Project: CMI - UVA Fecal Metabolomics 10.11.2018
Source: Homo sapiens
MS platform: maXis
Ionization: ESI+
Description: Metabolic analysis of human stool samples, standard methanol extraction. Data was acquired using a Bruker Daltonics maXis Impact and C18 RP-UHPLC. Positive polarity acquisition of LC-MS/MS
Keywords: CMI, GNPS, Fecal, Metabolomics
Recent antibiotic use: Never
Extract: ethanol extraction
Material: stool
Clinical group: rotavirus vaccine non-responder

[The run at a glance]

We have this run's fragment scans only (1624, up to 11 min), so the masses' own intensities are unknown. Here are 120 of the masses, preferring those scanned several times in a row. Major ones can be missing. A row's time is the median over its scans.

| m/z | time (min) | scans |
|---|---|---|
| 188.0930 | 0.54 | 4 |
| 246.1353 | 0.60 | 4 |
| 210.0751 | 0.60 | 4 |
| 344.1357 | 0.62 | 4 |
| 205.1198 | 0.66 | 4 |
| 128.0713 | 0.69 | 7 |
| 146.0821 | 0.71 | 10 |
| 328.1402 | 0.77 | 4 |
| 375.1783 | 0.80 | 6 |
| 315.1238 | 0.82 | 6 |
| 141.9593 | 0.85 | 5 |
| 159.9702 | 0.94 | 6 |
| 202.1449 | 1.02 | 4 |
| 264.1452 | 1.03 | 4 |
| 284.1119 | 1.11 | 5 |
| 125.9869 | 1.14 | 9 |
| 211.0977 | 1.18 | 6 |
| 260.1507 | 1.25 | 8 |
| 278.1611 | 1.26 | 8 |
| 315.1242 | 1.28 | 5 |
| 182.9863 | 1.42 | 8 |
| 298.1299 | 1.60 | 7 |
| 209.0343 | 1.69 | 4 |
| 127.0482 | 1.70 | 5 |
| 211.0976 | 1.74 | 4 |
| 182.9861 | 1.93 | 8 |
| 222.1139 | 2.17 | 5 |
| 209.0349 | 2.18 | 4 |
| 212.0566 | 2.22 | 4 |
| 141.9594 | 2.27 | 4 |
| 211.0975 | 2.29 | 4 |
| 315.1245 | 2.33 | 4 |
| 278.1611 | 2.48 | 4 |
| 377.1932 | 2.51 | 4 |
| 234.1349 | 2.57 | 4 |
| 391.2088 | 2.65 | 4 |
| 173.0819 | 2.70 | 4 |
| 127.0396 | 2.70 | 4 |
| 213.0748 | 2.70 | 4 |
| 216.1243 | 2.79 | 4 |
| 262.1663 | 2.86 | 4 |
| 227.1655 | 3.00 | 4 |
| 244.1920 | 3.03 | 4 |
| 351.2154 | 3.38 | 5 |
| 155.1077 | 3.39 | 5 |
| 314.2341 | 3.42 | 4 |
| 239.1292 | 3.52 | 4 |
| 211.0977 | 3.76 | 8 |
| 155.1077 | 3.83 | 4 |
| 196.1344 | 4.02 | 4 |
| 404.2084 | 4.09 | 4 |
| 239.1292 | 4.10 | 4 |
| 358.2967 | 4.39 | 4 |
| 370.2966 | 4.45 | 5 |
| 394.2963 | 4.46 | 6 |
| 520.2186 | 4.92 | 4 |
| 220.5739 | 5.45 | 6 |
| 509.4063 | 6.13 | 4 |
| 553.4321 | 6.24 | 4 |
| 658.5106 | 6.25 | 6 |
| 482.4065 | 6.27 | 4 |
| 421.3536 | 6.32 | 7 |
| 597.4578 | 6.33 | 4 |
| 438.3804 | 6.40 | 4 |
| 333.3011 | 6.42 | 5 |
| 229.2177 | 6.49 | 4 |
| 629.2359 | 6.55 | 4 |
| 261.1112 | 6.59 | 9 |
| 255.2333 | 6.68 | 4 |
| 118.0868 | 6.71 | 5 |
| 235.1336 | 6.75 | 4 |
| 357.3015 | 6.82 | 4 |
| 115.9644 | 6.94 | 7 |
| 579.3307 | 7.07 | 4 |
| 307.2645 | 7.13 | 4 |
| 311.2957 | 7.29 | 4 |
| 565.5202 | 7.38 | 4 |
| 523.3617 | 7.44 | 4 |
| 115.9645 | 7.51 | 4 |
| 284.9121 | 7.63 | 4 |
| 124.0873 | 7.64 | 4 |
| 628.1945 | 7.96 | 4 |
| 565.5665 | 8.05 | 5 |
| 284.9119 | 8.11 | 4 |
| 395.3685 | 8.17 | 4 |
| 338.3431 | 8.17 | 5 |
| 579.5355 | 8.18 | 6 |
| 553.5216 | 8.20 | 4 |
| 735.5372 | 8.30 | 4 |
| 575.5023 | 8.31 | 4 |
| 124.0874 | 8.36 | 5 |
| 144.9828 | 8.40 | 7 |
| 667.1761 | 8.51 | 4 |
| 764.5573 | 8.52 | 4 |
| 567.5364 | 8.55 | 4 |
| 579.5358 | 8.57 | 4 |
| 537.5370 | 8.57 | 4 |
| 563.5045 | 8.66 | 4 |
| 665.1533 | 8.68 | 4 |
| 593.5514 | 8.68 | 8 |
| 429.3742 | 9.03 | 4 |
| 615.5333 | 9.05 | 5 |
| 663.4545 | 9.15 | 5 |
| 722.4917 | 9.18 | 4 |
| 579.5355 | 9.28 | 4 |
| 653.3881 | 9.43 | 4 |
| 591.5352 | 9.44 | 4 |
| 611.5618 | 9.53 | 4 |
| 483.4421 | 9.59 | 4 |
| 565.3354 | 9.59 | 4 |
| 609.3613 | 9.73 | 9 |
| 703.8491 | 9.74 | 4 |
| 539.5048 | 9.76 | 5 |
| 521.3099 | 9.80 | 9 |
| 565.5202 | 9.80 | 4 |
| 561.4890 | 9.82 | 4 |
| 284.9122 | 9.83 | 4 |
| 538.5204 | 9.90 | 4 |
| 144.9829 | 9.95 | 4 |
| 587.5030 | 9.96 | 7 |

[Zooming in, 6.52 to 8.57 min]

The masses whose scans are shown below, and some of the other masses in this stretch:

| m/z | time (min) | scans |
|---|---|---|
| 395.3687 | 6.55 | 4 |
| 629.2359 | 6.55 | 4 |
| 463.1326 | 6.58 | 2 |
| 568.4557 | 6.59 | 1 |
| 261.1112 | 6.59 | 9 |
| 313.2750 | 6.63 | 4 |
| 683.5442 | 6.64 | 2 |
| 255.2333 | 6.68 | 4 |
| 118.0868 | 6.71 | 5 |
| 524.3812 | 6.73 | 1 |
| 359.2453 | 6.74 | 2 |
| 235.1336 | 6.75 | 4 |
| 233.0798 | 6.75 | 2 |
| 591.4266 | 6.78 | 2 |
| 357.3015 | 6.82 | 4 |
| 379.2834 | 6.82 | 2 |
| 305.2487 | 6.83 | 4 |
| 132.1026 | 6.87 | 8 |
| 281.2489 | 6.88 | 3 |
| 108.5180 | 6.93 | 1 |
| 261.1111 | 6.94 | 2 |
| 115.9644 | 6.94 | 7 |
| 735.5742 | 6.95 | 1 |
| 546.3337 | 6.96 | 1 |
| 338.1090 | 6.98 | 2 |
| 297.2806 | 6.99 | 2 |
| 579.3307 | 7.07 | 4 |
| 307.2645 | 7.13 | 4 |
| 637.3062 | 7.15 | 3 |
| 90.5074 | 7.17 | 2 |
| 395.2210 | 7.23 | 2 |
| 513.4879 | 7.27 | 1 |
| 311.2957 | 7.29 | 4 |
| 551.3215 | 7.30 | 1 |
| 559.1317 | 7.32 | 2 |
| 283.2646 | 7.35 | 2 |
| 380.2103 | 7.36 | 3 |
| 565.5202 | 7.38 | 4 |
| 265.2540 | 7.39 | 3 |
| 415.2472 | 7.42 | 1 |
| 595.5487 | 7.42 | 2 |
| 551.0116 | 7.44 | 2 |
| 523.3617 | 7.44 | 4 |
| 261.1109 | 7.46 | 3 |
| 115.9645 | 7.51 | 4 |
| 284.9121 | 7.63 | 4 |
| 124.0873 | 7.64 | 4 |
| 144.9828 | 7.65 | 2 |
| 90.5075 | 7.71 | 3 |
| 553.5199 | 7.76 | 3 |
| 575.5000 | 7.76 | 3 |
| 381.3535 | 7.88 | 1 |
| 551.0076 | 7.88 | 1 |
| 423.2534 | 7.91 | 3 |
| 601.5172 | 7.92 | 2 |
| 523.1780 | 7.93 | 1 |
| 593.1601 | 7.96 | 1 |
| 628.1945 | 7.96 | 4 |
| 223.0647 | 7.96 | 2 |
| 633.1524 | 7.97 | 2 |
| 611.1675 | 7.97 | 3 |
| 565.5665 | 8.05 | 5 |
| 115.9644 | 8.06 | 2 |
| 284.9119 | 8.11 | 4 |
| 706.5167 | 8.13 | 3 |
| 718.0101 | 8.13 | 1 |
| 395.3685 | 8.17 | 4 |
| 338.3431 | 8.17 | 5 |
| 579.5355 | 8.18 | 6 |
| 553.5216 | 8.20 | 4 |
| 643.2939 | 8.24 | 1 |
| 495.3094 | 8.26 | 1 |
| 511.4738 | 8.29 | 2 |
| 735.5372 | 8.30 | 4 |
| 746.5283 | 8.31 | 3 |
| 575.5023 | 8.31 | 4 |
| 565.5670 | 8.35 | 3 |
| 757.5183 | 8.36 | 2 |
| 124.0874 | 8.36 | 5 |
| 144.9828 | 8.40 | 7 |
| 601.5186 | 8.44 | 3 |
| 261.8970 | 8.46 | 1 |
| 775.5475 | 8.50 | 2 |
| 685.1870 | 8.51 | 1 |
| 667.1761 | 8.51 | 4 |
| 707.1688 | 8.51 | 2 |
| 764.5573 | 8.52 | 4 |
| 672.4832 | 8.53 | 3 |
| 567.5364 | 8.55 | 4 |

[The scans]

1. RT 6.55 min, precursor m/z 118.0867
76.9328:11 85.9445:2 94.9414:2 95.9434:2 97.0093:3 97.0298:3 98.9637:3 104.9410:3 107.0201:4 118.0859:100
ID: Ion formula C5H12NO2+; adduct and structure open. This scan alone may not settle the call.

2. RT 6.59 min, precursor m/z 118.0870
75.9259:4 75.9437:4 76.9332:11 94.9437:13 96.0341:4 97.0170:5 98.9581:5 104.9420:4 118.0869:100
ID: Tentative composition C5H12NO2+.

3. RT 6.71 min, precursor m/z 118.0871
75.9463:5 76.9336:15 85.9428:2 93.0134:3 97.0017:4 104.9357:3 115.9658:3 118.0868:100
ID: Tentative composition C5H12NO2+.

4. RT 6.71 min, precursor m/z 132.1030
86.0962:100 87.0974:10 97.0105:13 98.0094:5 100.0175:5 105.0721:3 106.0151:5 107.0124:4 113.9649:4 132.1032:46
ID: Ion C6H14NO2+, likely [M+H]+ of C6H13NO2; structure open. This scan alone may not settle the call.
Ranked candidates for C6H13NO2 [M+H]+:
Leucine, CC(C)CC(N)C(=O)O, p=47%
Isoleucine, CCC(C)C(N)C(=O)O, p=6%
something else, p=47%
Assigned peaks:
132.1032: precursor
86.0962: C5H12N+ loss of CH2O2

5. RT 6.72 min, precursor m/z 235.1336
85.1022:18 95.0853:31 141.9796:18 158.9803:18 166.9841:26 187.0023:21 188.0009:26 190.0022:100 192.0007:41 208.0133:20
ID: Tentative composition C14H19O3+. Much of the strong signal is not assigned to this ion.

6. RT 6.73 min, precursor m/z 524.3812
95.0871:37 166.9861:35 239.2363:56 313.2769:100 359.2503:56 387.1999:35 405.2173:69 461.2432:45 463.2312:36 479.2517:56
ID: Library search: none. No formula scored well.

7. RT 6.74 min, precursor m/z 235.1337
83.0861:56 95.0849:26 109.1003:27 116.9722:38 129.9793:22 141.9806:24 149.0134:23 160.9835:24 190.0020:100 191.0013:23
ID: Tentative composition C14H19O3+. Much of the strong signal is not assigned to this ion.

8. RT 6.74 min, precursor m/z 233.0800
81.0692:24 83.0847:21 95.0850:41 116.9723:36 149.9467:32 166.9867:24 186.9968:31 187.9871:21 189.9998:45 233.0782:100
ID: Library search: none. No formula scored well.

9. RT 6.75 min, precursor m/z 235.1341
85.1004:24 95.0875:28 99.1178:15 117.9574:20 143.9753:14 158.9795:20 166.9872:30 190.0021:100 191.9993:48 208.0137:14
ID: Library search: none. No formula scored well. Low-mass fragments fit 99.1178 C7H15+.

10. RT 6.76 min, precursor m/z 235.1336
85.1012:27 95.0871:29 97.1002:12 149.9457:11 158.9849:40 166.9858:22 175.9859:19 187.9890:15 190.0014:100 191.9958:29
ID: Tentative composition C14H19O3+. Much of the strong signal is not assigned to this ion.

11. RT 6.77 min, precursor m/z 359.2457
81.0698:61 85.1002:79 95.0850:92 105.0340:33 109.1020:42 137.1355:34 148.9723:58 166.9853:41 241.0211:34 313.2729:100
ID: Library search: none. No formula scored well. Low-mass fragments fit 109.1020 C8H13+, 81.0698 C6H9+.

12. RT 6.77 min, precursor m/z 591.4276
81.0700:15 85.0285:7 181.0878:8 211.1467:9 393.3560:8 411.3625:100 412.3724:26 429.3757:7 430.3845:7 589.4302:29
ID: Ion C35H59O7+, likely [M+H]+ of C35H58O7; structure open.
Assigned peaks:
429.3757: C29H49O2+
412.3724: C29H48O+•
411.3625: C29H47O+
85.0285: C4H5O2+
81.0700: C6H9+

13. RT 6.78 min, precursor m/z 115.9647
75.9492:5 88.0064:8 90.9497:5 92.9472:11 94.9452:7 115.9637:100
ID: Likely inorganic or metal-containing ion.

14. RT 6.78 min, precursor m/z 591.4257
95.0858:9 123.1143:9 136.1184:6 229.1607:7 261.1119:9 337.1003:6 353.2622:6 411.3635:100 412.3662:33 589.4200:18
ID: Ion formula C35H59O7+; adduct and structure open. This scan alone may not settle the call.
Assigned peaks:
411.3635: C29H47O+
229.1607: C16H21O+
95.0858: C7H11+

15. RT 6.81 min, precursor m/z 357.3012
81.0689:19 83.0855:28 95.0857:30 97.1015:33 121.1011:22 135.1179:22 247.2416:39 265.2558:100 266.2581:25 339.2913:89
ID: [M+H]+ of MG 18:1, C21H40O4; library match, given at the level the spectrum supports.
Assigned peaks:
339.2913: C21H39O3+ loss of H2O
135.1179: C10H15+
121.1011: C9H13+
97.1015: C7H13+
95.0857: C7H11+
83.0855: C6H11+

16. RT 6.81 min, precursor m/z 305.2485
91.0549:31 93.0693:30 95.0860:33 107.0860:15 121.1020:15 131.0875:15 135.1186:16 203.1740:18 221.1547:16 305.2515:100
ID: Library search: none. No formula scored well. Low-mass fragments fit 121.1020 C9H13+, 107.0860 C8H11+, 95.0860 C7H11+, 91.0549 C7H7+.

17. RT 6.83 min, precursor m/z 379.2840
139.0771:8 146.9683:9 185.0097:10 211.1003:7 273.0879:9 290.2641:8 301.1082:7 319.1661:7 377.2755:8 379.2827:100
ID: Comes out with scan 15, and together they fit one molecule, C21H40O4, as [M+H]+ there and [M+Na]+ here. The ion is then C21H40NaO4+.

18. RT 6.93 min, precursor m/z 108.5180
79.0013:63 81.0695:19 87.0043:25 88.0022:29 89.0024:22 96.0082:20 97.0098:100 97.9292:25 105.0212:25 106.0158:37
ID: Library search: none. No formula scored well.

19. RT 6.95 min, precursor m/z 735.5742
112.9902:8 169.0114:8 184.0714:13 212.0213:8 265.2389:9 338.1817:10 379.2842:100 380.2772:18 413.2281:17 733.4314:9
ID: Tentative composition C42H80NaO8+. This scan alone may not settle the call.
Assigned peaks:
169.0114: C5H6NaO5+

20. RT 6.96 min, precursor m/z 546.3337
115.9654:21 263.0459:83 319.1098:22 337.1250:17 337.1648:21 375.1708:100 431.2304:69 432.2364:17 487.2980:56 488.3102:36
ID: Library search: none. No formula scored well.

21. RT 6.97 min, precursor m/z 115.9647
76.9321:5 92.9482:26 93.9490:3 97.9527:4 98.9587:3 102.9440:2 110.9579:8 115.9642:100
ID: Likely inorganic or metal-containing ion.

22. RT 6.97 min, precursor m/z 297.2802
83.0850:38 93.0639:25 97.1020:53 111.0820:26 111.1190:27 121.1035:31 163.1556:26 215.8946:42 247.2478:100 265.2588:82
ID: Ion formula C19H37O2+; adduct and structure open. Much of the strong signal is not assigned to this ion.

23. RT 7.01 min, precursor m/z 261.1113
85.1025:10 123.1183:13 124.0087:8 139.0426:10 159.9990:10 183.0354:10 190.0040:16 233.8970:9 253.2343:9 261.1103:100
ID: Tentative composition C13H18NaO4+. This scan alone may not settle the call.

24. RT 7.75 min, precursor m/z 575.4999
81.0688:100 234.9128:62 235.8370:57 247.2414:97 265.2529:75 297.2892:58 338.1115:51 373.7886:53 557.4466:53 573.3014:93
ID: Tentative composition C35H68NaO4+. This ion alone may not settle the call.

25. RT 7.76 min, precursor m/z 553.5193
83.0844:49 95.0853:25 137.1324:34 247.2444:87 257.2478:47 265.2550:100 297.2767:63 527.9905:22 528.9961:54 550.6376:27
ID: Ion formula C35H69O4+; adduct and structure open. This scan alone may not settle the call.

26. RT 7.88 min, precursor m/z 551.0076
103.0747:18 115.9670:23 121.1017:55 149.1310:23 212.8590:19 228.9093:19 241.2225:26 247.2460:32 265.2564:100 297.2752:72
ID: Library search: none. No formula scored well. Low-mass fragments fit 121.1017 C9H13+.

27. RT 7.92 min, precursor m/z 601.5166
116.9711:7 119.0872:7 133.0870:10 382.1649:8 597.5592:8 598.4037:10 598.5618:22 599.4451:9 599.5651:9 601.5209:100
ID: Tentative composition C37H70NaO4+. This ion alone may not settle the call.

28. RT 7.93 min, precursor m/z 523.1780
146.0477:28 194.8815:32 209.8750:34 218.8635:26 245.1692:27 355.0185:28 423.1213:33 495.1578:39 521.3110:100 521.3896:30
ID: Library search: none. No formula scored well.

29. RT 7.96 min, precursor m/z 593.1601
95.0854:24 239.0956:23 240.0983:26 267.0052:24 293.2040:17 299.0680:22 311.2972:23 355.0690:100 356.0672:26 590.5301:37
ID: Likely siloxane background ion. This scan alone may not settle the call.

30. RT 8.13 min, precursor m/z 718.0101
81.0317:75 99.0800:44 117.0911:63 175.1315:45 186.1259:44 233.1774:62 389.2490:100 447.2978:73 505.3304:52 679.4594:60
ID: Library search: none. No formula scored well.

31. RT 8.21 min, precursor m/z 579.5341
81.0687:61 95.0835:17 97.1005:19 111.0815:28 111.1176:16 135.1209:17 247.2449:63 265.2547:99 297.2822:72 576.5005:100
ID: Tentative composition C37H71O4+. This scan alone may not settle the call. Much of the strong signal is not assigned to this ion.

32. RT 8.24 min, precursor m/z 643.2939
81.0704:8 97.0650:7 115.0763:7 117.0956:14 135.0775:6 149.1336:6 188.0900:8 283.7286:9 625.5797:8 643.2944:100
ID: Tentative composition C33H50NaO7P2+. This ion alone may not settle the call.

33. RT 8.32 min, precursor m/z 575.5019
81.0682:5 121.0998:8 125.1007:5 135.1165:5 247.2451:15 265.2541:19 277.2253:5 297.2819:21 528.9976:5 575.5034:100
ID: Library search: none. No formula scored well.

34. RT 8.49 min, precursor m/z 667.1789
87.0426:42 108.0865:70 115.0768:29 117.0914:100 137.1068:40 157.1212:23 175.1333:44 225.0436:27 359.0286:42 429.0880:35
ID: Likely siloxane background ion. This scan alone may not settle the call.

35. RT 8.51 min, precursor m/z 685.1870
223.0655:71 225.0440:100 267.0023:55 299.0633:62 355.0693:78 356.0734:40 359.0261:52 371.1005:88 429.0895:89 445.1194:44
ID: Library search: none. No formula scored well.

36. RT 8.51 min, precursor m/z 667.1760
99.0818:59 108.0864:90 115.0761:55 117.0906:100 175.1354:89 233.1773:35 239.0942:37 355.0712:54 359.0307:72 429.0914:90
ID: Likely siloxane background ion. This scan alone may not settle the call.

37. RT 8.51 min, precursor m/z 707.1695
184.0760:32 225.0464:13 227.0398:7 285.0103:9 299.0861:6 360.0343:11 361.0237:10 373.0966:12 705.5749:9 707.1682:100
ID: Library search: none. No formula scored well.

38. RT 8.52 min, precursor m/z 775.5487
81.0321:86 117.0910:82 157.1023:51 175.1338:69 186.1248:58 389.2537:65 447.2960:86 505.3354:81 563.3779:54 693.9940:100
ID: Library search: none. No formula scored well. Low-mass fragments fit 157.1023 C12H13+.

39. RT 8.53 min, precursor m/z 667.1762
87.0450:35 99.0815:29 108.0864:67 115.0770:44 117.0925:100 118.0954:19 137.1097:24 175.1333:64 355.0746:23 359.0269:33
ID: Likely siloxane background ion. This scan alone may not settle the call.

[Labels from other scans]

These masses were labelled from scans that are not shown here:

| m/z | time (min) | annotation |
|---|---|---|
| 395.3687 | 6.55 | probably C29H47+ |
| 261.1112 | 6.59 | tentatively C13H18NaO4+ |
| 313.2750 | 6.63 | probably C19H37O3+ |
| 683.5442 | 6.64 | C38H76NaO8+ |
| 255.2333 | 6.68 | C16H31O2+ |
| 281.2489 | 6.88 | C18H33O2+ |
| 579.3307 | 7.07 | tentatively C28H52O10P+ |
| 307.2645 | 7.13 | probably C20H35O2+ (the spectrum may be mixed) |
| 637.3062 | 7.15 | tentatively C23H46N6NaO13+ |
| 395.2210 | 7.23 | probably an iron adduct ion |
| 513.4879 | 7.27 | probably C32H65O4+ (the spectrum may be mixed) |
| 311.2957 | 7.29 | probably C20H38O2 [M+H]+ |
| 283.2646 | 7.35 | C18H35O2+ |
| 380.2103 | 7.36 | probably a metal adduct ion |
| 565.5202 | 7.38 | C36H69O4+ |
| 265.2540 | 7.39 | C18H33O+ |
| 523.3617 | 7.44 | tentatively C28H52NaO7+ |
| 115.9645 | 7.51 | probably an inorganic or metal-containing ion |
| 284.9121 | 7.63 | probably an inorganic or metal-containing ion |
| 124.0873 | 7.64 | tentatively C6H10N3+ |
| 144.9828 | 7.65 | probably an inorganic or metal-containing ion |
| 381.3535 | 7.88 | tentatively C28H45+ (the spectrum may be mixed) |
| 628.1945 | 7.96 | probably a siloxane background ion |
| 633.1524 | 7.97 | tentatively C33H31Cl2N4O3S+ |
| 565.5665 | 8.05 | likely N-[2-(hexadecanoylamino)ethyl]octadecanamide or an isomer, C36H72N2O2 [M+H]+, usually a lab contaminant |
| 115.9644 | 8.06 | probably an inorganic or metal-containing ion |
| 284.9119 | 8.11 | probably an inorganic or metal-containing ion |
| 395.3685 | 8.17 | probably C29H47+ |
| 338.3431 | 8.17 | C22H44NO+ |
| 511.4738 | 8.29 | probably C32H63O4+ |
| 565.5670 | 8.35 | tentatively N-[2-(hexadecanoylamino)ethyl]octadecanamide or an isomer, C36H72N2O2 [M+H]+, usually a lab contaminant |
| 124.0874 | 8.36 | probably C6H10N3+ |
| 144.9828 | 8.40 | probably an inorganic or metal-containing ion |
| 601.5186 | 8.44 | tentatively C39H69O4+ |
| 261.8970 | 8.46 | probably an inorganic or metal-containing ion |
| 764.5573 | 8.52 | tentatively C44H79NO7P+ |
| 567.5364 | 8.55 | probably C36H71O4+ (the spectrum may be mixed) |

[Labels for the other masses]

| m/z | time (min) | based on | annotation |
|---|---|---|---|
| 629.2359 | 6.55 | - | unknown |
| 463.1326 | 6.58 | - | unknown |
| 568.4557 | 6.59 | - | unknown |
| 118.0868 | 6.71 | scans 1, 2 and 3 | probably C5H12NO2+ |
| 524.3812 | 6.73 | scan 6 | unknown |
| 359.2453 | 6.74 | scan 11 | unknown |
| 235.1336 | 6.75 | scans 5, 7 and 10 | tentatively C14H19O3+ (the spectrum may be mixed) |
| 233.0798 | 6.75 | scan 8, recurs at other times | unknown (perhaps background, or a peak's tail) |
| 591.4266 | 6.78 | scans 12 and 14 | probably C35H58O7 [M+H]+ |
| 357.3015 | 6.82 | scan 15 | putatively MG 18:1, C21H40O4 [M+H]+ |
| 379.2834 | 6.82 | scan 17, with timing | probably [M+Na]+ of the molecule that gives 357.3015 (putatively MG 18:1) |
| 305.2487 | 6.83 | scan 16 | unknown |
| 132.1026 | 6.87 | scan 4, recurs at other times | probably C6H13NO2 [M+H]+ (perhaps background, or a peak's tail) |
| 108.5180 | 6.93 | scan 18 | unknown |
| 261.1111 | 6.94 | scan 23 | tentatively C13H18NaO4+ |
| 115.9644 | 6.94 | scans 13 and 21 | probably an inorganic or metal-containing ion |
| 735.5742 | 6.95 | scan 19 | tentatively C42H80NaO8+ |
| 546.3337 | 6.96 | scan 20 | unknown |
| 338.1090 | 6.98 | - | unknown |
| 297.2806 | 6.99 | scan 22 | probably C19H37O2+ (the spectrum may be mixed) |
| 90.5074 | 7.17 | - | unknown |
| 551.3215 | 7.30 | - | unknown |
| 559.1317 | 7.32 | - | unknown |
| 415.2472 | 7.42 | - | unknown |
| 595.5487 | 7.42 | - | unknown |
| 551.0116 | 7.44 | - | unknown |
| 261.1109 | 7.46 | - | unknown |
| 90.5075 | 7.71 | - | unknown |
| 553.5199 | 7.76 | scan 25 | probably C35H69O4+ |
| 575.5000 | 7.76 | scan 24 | tentatively C35H68NaO4+ |
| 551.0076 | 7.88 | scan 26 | unknown |
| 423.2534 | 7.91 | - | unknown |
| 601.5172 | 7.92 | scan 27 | tentatively C37H70NaO4+ |
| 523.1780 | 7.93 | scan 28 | unknown |
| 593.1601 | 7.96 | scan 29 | probably a siloxane background ion |
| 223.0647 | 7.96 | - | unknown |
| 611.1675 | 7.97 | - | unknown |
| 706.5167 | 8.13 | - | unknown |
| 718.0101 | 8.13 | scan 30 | unknown |
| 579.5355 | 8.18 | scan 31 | tentatively C37H71O4+ (the spectrum may be mixed) |
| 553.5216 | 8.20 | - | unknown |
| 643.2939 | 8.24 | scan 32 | tentatively C33H50NaO7P2+ |
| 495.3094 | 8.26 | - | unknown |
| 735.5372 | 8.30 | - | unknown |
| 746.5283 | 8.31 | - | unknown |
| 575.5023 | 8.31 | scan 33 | unknown |
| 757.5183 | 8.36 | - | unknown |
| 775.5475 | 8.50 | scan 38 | unknown |
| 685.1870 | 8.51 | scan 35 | unknown |
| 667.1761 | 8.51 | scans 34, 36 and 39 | probably a siloxane background ion |
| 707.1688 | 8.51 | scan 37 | unknown |
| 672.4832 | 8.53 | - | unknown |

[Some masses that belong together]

- At 6.82 min, 2 masses probably come from one molecule, putatively MG 18:1 (C21H40O4): 357.3015 [M+H]+ and 379.2834 [M+Na]+.